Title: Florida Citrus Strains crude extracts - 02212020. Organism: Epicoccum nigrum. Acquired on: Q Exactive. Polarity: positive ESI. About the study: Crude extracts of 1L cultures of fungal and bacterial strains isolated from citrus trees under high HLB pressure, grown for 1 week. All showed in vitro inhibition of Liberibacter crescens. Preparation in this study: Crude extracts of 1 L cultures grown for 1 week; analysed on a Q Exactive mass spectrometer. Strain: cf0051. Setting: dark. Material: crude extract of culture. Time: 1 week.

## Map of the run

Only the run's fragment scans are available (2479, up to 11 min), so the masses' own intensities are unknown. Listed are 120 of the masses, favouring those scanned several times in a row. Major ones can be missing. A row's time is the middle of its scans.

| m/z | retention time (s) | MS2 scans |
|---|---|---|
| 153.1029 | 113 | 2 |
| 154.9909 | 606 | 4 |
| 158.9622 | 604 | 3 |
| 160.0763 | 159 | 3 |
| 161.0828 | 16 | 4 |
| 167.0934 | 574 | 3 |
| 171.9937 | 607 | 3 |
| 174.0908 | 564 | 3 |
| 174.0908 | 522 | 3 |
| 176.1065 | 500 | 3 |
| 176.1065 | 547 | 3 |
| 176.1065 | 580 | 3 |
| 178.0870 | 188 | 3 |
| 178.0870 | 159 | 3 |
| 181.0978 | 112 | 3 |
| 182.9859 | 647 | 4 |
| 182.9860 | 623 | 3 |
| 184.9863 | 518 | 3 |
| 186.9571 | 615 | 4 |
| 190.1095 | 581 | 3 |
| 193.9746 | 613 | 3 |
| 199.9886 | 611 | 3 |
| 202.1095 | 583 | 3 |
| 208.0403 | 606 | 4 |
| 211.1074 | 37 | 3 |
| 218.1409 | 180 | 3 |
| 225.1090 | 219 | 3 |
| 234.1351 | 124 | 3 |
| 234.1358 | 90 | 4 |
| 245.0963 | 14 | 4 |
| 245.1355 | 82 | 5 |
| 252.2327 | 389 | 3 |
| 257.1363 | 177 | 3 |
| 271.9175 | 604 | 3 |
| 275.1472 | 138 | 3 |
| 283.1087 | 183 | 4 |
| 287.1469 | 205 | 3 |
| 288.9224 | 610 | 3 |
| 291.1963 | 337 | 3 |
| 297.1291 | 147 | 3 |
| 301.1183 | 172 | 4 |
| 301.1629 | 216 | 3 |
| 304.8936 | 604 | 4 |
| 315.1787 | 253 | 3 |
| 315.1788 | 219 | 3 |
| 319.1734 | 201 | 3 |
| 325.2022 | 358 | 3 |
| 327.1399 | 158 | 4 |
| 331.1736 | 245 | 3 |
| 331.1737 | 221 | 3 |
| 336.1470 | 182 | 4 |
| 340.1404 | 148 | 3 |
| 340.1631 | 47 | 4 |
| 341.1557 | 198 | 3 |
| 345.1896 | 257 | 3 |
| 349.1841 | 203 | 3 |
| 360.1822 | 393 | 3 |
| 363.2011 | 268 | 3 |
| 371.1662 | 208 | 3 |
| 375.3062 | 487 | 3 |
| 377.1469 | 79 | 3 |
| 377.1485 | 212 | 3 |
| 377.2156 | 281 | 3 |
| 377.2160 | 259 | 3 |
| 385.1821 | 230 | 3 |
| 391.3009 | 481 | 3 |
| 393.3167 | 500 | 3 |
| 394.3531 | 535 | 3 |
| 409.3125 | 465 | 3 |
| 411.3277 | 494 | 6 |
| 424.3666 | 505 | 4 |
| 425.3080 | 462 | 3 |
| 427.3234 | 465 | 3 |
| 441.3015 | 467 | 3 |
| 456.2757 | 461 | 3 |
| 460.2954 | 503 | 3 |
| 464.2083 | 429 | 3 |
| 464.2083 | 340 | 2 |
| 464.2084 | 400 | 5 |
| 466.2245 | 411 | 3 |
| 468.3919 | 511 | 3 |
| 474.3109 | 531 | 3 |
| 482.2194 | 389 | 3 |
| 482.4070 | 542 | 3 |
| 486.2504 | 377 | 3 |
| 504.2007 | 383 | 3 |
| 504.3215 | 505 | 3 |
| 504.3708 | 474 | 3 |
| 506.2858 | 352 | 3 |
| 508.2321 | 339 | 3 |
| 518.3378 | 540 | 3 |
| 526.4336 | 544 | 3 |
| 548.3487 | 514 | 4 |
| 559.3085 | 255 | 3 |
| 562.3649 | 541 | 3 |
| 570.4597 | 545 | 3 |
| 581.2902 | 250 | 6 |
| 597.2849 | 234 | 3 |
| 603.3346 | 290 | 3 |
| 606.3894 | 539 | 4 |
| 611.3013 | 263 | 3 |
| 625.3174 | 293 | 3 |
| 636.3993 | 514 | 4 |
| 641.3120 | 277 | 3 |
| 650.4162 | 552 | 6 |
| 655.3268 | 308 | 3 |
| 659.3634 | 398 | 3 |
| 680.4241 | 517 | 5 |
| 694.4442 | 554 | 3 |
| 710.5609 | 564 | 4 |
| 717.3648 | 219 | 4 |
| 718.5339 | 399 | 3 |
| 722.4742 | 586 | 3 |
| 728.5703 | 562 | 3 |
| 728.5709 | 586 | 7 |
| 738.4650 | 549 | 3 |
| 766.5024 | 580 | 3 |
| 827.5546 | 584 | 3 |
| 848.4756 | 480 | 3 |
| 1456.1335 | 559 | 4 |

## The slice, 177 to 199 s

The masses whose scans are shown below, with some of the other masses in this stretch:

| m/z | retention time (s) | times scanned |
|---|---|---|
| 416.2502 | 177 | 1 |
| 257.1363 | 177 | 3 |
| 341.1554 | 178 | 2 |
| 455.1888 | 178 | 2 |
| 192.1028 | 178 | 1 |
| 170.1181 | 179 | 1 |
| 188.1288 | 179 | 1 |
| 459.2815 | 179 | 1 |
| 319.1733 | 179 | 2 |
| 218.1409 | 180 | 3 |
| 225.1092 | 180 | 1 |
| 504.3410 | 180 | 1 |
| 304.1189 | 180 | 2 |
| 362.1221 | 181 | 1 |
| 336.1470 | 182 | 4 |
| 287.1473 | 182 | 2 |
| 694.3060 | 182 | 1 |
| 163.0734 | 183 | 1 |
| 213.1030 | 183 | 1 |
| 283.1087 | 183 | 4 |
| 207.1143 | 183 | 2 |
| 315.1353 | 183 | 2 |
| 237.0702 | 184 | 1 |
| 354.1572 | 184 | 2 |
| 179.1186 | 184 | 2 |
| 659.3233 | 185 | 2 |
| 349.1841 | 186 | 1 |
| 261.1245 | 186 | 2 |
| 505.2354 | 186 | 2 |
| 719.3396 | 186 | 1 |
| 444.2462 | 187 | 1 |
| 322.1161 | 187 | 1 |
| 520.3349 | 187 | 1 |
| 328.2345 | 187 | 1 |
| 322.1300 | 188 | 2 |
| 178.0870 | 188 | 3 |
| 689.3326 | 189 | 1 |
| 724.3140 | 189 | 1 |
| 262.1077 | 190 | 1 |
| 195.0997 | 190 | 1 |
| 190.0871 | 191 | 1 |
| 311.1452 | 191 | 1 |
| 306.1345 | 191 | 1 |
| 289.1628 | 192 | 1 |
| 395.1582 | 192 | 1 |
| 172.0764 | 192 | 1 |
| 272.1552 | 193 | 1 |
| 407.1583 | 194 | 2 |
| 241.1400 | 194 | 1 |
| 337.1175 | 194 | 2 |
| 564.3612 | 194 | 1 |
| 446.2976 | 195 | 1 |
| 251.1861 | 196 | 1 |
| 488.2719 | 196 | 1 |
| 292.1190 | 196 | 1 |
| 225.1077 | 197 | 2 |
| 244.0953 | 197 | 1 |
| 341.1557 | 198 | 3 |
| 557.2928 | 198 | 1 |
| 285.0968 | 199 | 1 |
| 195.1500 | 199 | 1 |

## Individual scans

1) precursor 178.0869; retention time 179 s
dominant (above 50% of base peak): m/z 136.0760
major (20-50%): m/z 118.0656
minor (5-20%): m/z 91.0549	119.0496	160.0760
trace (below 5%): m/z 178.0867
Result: The ion is C10H12NO2+. (p = 1.00).
Peak assignments: 178.0867 C10H12NO2+ (precursor) | 160.0760 C10H10NO+ | 136.0760 C8H10NO+ | 119.0496 C8H7O+ | 118.0656 C8H8N+ | 91.0549 C7H7+

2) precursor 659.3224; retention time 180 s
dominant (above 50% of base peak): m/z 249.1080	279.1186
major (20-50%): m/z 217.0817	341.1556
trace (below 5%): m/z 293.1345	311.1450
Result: Tentative composition C22H44N12NaO10+. (p = 0.78)

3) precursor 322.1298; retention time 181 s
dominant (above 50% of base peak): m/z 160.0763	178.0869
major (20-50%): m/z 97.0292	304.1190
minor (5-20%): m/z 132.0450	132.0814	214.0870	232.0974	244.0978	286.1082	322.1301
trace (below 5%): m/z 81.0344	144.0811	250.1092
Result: The ion is C16H20NO6+. (p = 1.00).
Peak assignments: 322.1301 C16H20NO6+ (precursor) | 304.1190 C16H18NO5+ | 286.1082 C16H16NO4+ | 244.0978 C14H14NO3+ | 232.0974 C13H14NO3+ | 214.0870 C13H12NO2+ | 178.0869 C10H12NO2+ | 160.0763 C10H10NO+ | 144.0811 C10H10N+ | 132.0814 C9H10N+ | 132.0450 C8H6NO+ | 97.0292 C5H5O2+ | 81.0344 C5H5O+

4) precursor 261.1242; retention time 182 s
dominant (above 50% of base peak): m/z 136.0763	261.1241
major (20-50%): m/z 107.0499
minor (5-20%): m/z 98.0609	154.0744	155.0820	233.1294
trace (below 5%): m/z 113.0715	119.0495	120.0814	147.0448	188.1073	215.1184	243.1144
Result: C14H16N2O3, [M+H]+: cyclo(tyrosyl-prolyl) or an isomer (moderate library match). O=C1NC(Cc2ccc(O)cc2)C(=O)N2CCCC12. Compound class: Carboxylic acids and derivatives.
Peak assignments: 261.1241 C14H17N2O3+ (precursor) | 233.1294 C13H17N2O2+ | 188.1073 C12H14NO+ | 155.0820 C7H11N2O2+ | 147.0448 C9H7O2+ | 136.0763 C8H10NO+ | 119.0495 C8H7O+ | 113.0715 C5H9N2O+ | 107.0499 C7H7O+ | 98.0609 C5H8NO+

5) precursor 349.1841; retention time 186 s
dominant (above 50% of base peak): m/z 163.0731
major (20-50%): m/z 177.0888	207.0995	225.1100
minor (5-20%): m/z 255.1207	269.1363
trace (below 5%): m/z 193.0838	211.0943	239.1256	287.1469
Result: [M+H]+ of C12H24N6O6; a weak lead is COCN(CO)c1nc(N(CO)CO)nc(N(COC)COC)n1 or something close to it. (p = 0.52). Likely class: Organonitrogen compounds.
Peak assignments: 269.1363 C10H17N6O3+ | 255.1207 C9H15N6O3+ | 225.1100 C7H17N2O6+ | 207.0995 C7H15N2O5+

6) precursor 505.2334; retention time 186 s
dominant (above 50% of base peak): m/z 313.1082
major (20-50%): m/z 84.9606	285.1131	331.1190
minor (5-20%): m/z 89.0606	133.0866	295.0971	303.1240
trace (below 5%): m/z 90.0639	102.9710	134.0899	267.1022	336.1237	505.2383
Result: Small ions: 133.0866 C6H13O3+, 89.0606 C4H9O2+. No confident formula. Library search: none.

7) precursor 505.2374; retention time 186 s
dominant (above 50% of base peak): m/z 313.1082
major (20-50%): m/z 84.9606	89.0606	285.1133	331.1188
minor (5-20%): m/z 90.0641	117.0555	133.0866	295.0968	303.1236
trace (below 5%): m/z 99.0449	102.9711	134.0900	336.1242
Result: Small ions: 133.0866 C6H13O3+, 117.0555 C5H9O3+, 89.0606 C4H9O2+. Formula candidates: C27H38O7P+, score 0.39. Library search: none.

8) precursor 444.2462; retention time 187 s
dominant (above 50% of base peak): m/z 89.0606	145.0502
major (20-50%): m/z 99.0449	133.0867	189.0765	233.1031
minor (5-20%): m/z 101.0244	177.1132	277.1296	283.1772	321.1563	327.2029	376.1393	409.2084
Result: C18H38NO11+; most likely C18H34O11 as [M+NH4]+. No structure assigned. (p = 0.98).
Peak assignments: 409.2084 C18H33O10+ | 327.2029 C14H31O8+ | 283.1772 C12H27O7+ | 233.1031 C10H17O6+ | 189.0765 C8H13O5+ | 177.1132 C8H17O4+ | 145.0502 C6H9O4+ | 133.0867 C6H13O3+ | 101.0244 C4H5O3+ | 99.0449 C5H7O2+ | 89.0606 C4H9O2+
Structure candidates for C18H34O11 [M+NH4]+, most likely first: 15% O=C(O)CCC(=O)OCCOCCOCCOCCOCCOCCOCCO (in silico) | 85% something else

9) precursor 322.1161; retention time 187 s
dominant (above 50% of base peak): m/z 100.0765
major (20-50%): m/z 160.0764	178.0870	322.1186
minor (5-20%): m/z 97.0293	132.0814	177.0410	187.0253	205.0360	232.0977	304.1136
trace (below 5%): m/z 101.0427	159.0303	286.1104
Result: Small ions: 132.0814 C9H10N+, 100.0765 C5H10NO+, 97.0293 C5H5O2+. No confident formula. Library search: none.

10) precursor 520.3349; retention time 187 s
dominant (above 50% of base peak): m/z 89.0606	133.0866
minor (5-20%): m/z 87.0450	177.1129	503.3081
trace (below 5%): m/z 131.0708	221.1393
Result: C22H46O12, seen as [M+NH4]+. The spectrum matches undecaethylene glycol, C(COCCOCCOCCOCCOCCOCCOCCOCCO)OCCOCCO (MSI level 2). (Organooxygen compounds).
Peak assignments: 503.3081 C22H47O12+ | 221.1393 C10H21O5+ | 177.1129 C8H17O4+ | 133.0866 C6H13O3+ | 131.0708 C6H11O3+ | 89.0606 C4H9O2+ | 87.0450 C4H7O2+

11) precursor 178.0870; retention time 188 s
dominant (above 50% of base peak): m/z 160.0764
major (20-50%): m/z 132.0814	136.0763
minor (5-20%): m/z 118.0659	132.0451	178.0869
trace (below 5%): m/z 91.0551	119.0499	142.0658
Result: The ion is C10H12NO2+. (p = 1.00).
Peak assignments: 178.0869 C10H12NO2+ (precursor) | 160.0764 C10H10NO+ | 142.0658 C10H8N+ | 136.0763 C8H10NO+ | 132.0814 C9H10N+ | 132.0451 C8H6NO+ | 118.0659 C8H8N+

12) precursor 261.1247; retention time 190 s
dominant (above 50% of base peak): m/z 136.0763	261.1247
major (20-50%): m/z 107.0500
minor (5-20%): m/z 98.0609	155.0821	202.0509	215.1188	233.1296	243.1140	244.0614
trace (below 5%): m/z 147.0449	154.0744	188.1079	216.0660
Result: Level 3: C14H16N2O3 | [M+H]+ | cyclo(tyrosyl-prolyl) or isomer | O=C1NC(Cc2ccc(O)cc2)C(=O)N2CCCC12. Belongs to Organic acids and derivatives / Carboxylic acids and derivatives.
Peak assignments: 261.1247 C14H17N2O3+ (precursor) | 233.1296 C13H17N2O2+ | 188.1079 C12H14NO+ | 155.0821 C7H11N2O2+ | 147.0449 C9H7O2+ | 136.0763 C8H10NO+ | 107.0500 C7H7O+ | 98.0609 C5H8NO+

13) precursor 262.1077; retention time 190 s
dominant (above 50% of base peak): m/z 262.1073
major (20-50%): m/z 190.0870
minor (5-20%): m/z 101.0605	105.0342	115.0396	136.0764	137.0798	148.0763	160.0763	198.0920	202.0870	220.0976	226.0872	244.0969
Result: Neutral losses: H2O to 244.0969, 2 H2O to 226.0872, C2H2O to 220.0976, C2H4O2 to 202.0870. Small ions: 136.0764 C8H10NO+, 115.0396 C5H7O3+, 101.0605 C5H9O2+. No confident formula. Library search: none.

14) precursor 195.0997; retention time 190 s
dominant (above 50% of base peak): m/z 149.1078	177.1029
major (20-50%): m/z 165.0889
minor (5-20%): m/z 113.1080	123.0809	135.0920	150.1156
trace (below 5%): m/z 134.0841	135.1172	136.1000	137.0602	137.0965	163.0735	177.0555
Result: Tentative composition C7H11N6O+. May be an in-source fragment.

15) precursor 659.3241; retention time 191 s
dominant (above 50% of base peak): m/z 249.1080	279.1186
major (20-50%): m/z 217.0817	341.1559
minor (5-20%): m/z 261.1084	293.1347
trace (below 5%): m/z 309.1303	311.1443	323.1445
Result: Tentative composition C22H44N12NaO10+. (p = 0.78).
Peak assignments: 261.1084 C9H14N6NaO2+ | 217.0817 C7H10N6NaO+

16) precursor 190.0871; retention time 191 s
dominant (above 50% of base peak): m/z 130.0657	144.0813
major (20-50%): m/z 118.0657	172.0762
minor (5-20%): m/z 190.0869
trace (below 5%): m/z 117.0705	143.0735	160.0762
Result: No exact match. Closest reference: Indolelactic acid, O=C(O)C(O)Cc1c[nH]c2ccccc12 ([M+H]+ 206.0812), shifted by -15.9949 (-O). Formula C11H11NO2, [M+H]+. The formula is firmer than the structure.
Peak assignments: 190.0869 C11H12NO2+ (precursor) | 172.0762 C11H10NO+ | 160.0762 C10H10NO+ | 144.0813 C10H10N+ | 130.0657 C9H8N+ | 118.0657 C8H8N+ | 117.0705 C9H9+

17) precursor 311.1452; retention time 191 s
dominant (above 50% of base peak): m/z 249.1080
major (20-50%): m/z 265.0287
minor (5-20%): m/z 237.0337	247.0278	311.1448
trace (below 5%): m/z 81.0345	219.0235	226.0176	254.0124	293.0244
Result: C10H20N6NaO4+; most likely C10H20N6O4 as [M+Na]+. No structure assigned. (p = 0.89). Likely class: Organooxygen compounds. This ion alone may not settle the call.
Peak assignments: 311.1448 C10H20N6NaO4+ (precursor) | 249.1080 C8H14N6NaO2+

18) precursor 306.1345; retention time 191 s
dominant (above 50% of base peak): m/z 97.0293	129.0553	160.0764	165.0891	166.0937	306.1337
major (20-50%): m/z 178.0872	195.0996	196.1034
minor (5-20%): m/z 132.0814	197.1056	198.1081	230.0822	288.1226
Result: Tentative composition C16H20NO5+. (p = 0.77).
Peak assignments: 306.1337 C16H20NO5+ (precursor) | 230.0822 C13H12NO3+ | 178.0872 C10H12NO2+ | 160.0764 C10H10NO+ | 132.0814 C9H10N+ | 129.0553 C6H9O3+ | 97.0293 C5H5O2+

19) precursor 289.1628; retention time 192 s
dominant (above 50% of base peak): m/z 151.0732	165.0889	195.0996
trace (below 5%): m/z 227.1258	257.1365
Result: Comes out with scan 17, and together they fit one molecule, C10H20N6O4, as [M+Na]+ there and [M+H]+ here. [M+H]+ of C10H20N6O4; a weak lead is COCN(CO)c1nc(N)nc(N(COC)COC)n1 or something close to it. (p = 0.52). Likely class: Organooxygen compounds.
Peak assignments: 227.1258 C8H15N6O2+ | 195.0996 C7H11N6O+ | 165.0889 C5H13N2O4+
Structure candidates for C10H20N6O4 [M+H]+, most likely first: 47% COCN(CO)c1nc(N)nc(N(COC)COC)n1 | 13% COCNc1nc(NCOC)nc(N(CO)COC)n1 | 40% something else

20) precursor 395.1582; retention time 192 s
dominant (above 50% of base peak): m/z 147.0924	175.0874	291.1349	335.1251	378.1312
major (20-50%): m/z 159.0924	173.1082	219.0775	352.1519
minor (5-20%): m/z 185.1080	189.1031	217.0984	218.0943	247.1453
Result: The ion is C17H23N4O7+. (p = 0.93).
Peak assignments: 378.1312 C17H20N3O7+ | 352.1519 C16H22N3O6+ | 335.1251 C16H19N2O6+ | 291.1349 C15H19N2O4+ | 247.1453 C14H19N2O2+ | 219.0775 C11H11N2O3+ | 218.0943 C11H12N3O2+ | 217.0984 C12H13N2O2+ | 189.1031 C11H13N2O+ | 185.1080 C12H13N2+ | 175.0874 C10H11N2O+ | 173.1082 C11H13N2+ | 159.0924 C10H11N2+ | 147.0924 C9H11N2+

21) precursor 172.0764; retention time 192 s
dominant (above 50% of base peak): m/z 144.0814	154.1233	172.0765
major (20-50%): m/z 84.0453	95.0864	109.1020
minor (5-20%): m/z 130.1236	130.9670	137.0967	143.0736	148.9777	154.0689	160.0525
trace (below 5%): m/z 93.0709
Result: C11H10NO+; most likely C11H9NO as [M+H]+. No structure assigned.

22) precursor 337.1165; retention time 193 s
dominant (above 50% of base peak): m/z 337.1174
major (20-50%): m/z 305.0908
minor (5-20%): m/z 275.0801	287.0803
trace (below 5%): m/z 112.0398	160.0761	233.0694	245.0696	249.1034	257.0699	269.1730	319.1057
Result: C17H18N2NaO4+; most likely C17H18N2O4 as [M+Na]+. No structure assigned. (p = 0.78).
Peak assignments: 337.1174 C17H18N2NaO4+ (precursor) | 305.0908 C16H14N2NaO3+ | 275.0801 C15H12N2NaO2+
Structure candidates for C17H18N2O4 [M+Na]+, most likely first: 16% COC(CC(=O)c1nccc2c1[nH]c1ccccc12)C(O)CO (in silico) | 84% something else

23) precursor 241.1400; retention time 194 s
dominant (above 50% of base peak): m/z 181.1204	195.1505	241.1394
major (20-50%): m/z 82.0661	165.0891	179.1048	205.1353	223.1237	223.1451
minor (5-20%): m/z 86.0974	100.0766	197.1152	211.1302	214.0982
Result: Neutral losses: CH2O to 211.1302. No confident formula. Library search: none.

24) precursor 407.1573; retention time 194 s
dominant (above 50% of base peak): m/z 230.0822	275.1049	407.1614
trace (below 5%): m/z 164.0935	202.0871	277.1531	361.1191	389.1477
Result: Formula candidates: C18H23N4O7+, score 0.68. Top candidate: [M+H]+ of C18H22N4O7. If C18H23N4O7+: fragments: 275.1049 C14H15N2O4+, 230.0822 C13H12NO3+. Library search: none.

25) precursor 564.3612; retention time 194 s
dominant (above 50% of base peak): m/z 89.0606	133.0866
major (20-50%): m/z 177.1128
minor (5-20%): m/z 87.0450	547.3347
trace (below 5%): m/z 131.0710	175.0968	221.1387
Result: Level 2: dodecaethylene glycol | C24H50O13 | [M+NH4]+ | OCCOCCOCCOCCOCCOCCOCCOCCOCCOCCOCCOCCO. Belongs to Organooxygen compounds.
Peak assignments: 547.3347 C24H51O13+ | 221.1387 C10H21O5+ | 177.1128 C8H17O4+ | 175.0968 C8H15O4+ | 133.0866 C6H13O3+ | 131.0710 C6H11O3+ | 89.0606 C4H9O2+ | 87.0450 C4H7O2+

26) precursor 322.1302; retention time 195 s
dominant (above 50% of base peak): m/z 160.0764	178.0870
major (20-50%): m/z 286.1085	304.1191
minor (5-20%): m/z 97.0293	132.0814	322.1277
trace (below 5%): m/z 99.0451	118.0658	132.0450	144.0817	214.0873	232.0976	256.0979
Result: The ion is C16H20NO6+. (p = 1.00).
Peak assignments: 322.1277 C16H20NO6+ (precursor) | 304.1191 C16H18NO5+ | 286.1085 C16H16NO4+ | 178.0870 C10H12NO2+ | 160.0764 C10H10NO+ | 132.0814 C9H10N+ | 132.0450 C8H6NO+ | 97.0293 C5H5O2+

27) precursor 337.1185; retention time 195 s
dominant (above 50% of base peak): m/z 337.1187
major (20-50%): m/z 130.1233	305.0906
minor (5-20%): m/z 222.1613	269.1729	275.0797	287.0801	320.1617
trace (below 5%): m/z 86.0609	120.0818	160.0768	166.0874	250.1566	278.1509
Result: C17H18N2NaO4+; most likely C17H18N2O4 as [M+Na]+. No structure assigned. A better scan would help confirm this. (p = 0.72).
Peak assignments: 337.1187 C17H18N2NaO4+ (precursor) | 305.0906 C16H14N2NaO3+ | 275.0797 C15H12N2NaO2+ | 166.0874 C9H12NO2+ | 160.0768 C10H10NO+ | 120.0818 C8H10N+ | 86.0609 C4H8NO+
Structure candidates for C17H18N2O4 [M+Na]+, most likely first: 11% COC(CC(=O)c1nccc2c1[nH]c1ccccc12)C(O)CO (in silico) | 89% something else

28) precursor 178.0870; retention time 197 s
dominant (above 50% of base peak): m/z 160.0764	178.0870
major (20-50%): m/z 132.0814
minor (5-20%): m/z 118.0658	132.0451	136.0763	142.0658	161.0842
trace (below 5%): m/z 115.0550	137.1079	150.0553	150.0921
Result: The ion is C10H12NO2+. (p = 1.00).
Peak assignments: 178.0870 C10H12NO2+ (precursor) | 160.0764 C10H10NO+ | 142.0658 C10H8N+ | 136.0763 C8H10NO+ | 132.0814 C9H10N+ | 132.0451 C8H6NO+ | 118.0658 C8H8N+

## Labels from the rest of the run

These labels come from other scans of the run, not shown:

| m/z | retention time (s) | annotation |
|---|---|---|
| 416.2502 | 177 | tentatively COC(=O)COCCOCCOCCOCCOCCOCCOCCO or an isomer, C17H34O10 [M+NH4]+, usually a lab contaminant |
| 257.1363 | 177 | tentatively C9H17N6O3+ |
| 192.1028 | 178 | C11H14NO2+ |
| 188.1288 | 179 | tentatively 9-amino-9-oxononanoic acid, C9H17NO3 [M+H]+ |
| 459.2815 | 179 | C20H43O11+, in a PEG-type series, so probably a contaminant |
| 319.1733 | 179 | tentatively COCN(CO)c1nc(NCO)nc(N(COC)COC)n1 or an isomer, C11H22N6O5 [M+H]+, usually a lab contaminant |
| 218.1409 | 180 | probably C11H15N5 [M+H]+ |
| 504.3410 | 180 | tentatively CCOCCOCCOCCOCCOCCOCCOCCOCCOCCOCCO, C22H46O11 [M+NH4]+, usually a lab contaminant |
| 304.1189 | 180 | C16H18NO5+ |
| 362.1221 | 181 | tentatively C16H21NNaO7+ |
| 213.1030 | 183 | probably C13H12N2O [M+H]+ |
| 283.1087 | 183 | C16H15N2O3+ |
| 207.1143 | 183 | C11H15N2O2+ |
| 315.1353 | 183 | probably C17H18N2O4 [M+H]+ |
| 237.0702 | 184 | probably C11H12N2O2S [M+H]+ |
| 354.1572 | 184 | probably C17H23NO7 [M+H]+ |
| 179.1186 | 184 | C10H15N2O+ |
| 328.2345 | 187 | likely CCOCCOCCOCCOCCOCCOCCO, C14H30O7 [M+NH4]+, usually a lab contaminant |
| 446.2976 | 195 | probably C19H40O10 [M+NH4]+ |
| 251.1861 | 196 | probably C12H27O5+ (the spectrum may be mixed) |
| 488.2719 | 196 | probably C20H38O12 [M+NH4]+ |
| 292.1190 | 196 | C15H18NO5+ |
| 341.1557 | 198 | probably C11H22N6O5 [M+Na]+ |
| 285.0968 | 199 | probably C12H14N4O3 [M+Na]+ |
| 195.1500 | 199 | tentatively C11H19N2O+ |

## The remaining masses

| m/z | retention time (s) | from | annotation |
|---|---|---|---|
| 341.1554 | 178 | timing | probably [M+Na]+ of the molecule that gives 319.1733 (tentatively COCN(CO)c1nc(NCO)nc(N(COC)COC)n1 or an isomer), usually a lab contaminant |
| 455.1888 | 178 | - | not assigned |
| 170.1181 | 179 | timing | probably [M+H-H2O]+ of the molecule that gives 188.1288 (tentatively 9-amino-9-oxononanoic acid) |
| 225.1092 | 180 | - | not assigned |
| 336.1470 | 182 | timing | probably [M+H-H2O]+ of the molecule that gives 354.1572 (C17H23NO7) |
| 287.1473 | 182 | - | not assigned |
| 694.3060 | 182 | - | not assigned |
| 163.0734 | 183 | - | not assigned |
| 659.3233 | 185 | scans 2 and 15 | tentatively C22H44N12NaO10+ |
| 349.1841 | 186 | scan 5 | tentatively COCN(CO)c1nc(N(CO)CO)nc(N(COC)COC)n1 or an isomer, C12H24N6O6 [M+H]+, usually a lab contaminant |
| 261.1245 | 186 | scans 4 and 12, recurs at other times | tentatively cyclo(tyrosyl-prolyl) or an isomer, C14H16N2O3 [M+H]+ (perhaps background, or a peak's tail) |
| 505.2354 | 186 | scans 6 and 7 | not assigned |
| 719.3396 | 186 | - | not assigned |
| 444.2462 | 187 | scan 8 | probably C18H34O11 [M+NH4]+ |
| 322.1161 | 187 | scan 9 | not assigned |
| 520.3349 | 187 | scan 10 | putatively undecaethylene glycol, C22H46O12 [M+NH4]+, usually a lab contaminant |
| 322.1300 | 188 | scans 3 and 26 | C16H20NO6+ |
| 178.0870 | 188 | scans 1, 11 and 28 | C10H12NO2+ |
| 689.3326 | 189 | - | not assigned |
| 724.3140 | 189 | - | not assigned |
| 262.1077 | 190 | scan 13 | not assigned |
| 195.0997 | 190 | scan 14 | tentatively C7H11N6O+ |
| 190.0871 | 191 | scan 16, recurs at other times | probably C11H11NO2 [M+H]+ (perhaps background, or a peak's tail) |
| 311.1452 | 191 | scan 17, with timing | probably [M+Na]+ of the molecule that gives 289.1628 (tentatively COCN(CO)c1nc(N)nc(N(COC)COC)n1 or an isomer), usually a lab contaminant |
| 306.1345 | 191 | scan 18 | tentatively C16H20NO5+ |
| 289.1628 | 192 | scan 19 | tentatively COCN(CO)c1nc(N)nc(N(COC)COC)n1 or an isomer, C10H20N6O4 [M+H]+, usually a lab contaminant |
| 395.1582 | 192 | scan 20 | C17H23N4O7+ |
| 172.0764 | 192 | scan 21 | probably C11H9NO [M+H]+ |
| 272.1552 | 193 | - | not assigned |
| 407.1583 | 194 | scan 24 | not assigned |
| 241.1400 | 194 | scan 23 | not assigned |
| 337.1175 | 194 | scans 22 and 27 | probably C17H18N2O4 [M+Na]+ |
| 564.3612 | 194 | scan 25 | putatively dodecaethylene glycol, C24H50O13 [M+NH4]+, usually a lab contaminant |
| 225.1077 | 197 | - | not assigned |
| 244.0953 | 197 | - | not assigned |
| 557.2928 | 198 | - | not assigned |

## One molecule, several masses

- At 179 s, 2 masses probably come from one molecule, tentatively 9-amino-9-oxononanoic acid (C9H17NO3): 188.1288 [M+H]+ and 170.1181 [M+H-H2O]+.
- At 179 s, 2 masses probably come from one molecule, tentatively COCN(CO)c1nc(NCO)nc(N(COC)COC)n1 or an isomer (C11H22N6O5), usually a lab contaminant: 319.1733 [M+H]+ and 341.1554 [M+Na]+.
- At 184 s, 2 masses probably come from one molecule, C17H23NO7: 354.1572 [M+H]+ and 336.1470 [M+H-H2O]+.
- At 192 s, 2 masses probably come from one molecule, tentatively COCN(CO)c1nc(N)nc(N(COC)COC)n1 or an isomer (C10H20N6O4), usually a lab contaminant: 289.1628 [M+H]+ and 311.1452 [M+Na]+.